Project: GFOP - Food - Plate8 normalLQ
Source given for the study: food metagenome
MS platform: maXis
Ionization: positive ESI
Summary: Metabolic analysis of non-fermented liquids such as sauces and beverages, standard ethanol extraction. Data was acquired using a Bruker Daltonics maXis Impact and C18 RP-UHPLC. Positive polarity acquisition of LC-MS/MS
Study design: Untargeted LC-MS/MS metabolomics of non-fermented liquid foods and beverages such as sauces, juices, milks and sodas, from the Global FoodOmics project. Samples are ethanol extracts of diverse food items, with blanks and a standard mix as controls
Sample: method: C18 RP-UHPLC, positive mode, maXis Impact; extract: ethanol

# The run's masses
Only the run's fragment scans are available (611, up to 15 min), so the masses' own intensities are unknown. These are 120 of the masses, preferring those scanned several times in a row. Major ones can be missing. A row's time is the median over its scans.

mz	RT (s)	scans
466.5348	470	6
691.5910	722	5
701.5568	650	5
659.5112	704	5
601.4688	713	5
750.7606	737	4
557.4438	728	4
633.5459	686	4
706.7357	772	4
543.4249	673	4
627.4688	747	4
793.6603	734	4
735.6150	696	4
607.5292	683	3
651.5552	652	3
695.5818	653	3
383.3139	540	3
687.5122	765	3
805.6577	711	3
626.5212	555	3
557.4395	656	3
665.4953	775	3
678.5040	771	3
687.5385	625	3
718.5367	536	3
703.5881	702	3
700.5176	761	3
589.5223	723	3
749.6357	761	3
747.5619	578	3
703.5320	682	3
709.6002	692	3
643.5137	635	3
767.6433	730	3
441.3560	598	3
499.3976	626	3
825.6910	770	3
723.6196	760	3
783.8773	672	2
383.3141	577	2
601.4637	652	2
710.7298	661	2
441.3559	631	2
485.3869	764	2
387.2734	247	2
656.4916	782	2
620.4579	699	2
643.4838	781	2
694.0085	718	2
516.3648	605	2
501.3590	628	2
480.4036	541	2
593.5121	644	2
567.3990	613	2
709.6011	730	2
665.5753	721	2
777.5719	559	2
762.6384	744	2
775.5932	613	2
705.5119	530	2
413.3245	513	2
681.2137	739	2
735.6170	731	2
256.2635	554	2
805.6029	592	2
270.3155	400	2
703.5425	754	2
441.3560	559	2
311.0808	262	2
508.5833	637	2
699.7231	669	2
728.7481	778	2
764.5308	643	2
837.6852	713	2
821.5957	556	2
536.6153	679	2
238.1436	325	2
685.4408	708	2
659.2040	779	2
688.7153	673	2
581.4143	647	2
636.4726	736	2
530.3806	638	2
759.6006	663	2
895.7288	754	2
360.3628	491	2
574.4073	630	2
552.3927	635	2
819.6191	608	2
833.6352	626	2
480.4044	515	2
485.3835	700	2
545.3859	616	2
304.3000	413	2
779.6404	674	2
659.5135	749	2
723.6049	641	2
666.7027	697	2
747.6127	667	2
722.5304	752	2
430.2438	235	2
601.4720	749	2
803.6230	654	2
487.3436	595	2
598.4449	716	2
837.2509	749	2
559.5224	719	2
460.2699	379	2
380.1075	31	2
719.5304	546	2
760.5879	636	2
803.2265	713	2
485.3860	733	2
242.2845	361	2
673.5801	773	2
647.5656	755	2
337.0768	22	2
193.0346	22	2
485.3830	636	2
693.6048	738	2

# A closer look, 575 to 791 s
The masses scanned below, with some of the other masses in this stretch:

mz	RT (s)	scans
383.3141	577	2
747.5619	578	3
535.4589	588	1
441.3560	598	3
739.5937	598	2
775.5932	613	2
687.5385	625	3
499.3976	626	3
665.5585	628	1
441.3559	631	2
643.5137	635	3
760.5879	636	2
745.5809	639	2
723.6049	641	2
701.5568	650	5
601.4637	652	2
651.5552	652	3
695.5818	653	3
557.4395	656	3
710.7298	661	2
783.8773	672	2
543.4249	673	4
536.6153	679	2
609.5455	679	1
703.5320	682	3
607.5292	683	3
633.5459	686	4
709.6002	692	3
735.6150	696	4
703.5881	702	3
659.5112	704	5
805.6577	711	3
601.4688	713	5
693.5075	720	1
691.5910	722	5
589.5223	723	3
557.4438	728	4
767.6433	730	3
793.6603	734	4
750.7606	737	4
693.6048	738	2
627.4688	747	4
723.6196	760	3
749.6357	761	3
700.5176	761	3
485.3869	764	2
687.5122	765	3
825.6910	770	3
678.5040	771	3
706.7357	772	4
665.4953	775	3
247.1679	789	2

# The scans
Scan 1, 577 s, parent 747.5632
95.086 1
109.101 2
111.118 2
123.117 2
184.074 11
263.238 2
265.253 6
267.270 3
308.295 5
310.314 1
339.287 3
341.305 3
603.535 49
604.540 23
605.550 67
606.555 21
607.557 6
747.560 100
Ranked ion formulas (unconfirmed): C40H80N2O8P+ 0.20. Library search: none.

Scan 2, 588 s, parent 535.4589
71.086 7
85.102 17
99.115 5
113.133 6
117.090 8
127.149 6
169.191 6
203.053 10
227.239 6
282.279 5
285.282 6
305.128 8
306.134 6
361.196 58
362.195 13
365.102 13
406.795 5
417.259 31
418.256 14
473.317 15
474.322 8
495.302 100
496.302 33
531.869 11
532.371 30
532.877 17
Low-mass fragments fit 127.149 C9H19+, 113.133 C8H17+, 71.086 C5H11+. No confident formula. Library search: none.

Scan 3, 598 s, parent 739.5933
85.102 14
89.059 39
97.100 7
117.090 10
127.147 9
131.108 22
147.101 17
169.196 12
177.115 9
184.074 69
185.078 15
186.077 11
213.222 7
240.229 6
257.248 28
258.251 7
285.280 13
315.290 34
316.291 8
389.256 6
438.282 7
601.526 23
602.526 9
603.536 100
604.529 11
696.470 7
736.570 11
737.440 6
Low-mass fragments fit 97.100 C7H13+, 89.059 C4H9O2+, 85.102 C6H13+. Possible markers: 89.059 (polyethylene glycol unit). No confident formula. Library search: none.

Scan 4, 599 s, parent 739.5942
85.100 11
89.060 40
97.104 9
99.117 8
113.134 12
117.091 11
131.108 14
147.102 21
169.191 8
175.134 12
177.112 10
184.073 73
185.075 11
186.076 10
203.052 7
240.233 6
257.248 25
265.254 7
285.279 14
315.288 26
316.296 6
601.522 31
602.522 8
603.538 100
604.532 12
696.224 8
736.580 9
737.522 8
Low-mass fragments fit 99.117 C7H15+, 89.060 C4H9O2+, 85.100 C6H13+. Possible markers: 89.060 (polyethylene glycol unit). No confident formula. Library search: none.

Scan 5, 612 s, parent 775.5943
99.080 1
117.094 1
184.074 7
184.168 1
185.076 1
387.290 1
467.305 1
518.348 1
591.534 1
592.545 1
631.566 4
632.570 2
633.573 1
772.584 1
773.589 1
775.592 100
Tentative composition C42H84N2O8P+.
Fragment ions: m/z 99.080 C6H11O+; m/z 184.074 C5H15NO4P+; m/z 591.534 C38H71O4+

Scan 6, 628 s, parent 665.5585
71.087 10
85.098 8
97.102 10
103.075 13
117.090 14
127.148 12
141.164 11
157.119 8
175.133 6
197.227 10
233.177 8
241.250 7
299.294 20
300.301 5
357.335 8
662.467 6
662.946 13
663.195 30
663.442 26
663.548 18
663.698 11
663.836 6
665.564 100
Low-mass fragments fit 141.164 C10H21+, 127.148 C9H19+, 103.075 C5H11O2+, 97.102 C7H13+. No confident formula. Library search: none.

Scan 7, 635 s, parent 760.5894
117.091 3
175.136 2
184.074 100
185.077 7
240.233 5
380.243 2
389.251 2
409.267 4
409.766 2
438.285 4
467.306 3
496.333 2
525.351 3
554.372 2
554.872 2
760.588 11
Level 3: PC 34:1 | C42H82NO8P | [M+H]+.
Fragment ions: m/z 184.074 C5H15NO4P+; m/z 240.233 C15H30NO+; m/z 760.588 C42H83NO8P+ (precursor)

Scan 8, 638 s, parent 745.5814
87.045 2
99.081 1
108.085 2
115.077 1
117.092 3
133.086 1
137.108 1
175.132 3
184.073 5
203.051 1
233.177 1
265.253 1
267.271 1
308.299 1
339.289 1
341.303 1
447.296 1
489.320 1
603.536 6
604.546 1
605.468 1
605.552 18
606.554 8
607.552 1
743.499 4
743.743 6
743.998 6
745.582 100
Low-mass fragments fit 137.108 C8H13N2+, 99.081 C6H11O+, 87.045 C4H7O2+. No confident formula. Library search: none.

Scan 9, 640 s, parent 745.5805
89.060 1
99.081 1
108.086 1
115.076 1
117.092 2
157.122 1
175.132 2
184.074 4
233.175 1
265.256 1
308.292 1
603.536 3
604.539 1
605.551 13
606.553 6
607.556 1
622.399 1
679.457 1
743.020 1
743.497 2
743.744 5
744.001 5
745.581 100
Low-mass fragments fit 115.076 C6H11O2+, 99.081 C6H11O+. No confident formula. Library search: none.

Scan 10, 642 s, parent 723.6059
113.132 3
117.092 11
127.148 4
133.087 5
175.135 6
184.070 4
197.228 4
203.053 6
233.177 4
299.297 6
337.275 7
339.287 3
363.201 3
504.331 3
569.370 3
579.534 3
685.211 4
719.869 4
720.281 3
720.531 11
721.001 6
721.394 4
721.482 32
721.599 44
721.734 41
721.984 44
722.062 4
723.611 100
Low-mass fragments fit 127.148 C9H19+, 117.092 C6H13O2+, 113.132 C8H17+. No confident formula. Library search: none.

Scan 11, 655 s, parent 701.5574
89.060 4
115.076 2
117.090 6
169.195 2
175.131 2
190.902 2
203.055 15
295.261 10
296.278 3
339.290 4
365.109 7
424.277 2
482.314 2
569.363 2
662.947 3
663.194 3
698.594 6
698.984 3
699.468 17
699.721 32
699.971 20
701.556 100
Low-mass fragments fit 169.195 C12H25+, 89.060 C4H9O2+. No confident formula. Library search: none.

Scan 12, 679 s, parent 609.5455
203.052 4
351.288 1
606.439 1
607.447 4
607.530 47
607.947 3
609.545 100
Ranked ion formulas (unconfirmed): C38H73O5+ 0.63. The first would be C38H72O5 as [M+H]+. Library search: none.

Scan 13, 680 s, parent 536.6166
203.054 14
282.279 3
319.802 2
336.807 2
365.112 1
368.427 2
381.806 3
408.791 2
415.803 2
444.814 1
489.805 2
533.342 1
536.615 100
Tentative composition C37H78N+.

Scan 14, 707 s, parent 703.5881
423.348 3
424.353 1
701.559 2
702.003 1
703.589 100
Tentative composition C44H79O6+.

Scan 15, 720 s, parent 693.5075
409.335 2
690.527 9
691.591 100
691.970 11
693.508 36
Reads as inorganic or metal-containing ion.

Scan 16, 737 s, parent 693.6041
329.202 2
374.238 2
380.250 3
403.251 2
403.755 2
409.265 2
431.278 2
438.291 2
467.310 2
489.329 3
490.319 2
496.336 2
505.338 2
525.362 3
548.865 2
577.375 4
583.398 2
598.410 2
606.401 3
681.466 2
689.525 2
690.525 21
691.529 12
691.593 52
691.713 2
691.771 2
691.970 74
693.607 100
Reads as inorganic or metal-containing ion.

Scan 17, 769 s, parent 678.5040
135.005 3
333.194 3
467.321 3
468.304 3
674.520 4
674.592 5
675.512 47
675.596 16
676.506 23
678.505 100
Reads as inorganic or metal-containing ion.

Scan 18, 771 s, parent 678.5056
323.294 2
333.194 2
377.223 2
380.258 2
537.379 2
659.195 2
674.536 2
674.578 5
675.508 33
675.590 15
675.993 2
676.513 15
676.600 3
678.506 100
Reads as inorganic or metal-containing ion.

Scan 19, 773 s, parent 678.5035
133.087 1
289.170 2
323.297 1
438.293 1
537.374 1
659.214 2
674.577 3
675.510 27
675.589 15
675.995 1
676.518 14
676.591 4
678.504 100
Reads as inorganic or metal-containing ion.

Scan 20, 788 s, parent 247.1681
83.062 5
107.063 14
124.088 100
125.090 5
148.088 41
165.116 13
Tentative composition C12H19N6+.
Fragment ions: m/z 124.088 C6H10N3+; m/z 148.088 C8H10N3+

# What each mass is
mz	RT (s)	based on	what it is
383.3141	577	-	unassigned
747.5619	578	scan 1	unassigned
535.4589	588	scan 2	unassigned
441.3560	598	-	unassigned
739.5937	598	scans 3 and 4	unassigned
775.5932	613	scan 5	tentatively C42H84N2O8P+
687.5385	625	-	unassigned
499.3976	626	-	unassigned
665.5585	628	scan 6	unassigned
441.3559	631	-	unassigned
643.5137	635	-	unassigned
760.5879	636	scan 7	PC 34:1, C42H82NO8P [M+H]+
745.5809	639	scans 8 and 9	unassigned
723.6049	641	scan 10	unassigned
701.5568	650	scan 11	unassigned
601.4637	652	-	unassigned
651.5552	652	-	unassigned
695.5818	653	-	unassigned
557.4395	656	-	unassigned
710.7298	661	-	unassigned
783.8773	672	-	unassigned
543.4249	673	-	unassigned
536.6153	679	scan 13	tentatively C37H78N+
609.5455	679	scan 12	unassigned
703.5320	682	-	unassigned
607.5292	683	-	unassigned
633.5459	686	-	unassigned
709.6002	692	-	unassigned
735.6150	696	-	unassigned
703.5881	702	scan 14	tentatively C44H79O6+
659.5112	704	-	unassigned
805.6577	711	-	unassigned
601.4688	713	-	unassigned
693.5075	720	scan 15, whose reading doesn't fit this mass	unassigned
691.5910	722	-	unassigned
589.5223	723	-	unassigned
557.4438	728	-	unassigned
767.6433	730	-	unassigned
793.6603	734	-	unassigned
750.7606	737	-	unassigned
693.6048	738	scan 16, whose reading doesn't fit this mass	unassigned
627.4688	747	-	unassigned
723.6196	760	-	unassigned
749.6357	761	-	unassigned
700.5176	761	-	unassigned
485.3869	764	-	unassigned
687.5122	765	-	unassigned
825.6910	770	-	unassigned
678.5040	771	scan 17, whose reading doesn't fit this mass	unassigned
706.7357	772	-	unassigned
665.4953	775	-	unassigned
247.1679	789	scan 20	tentatively C12H19N6+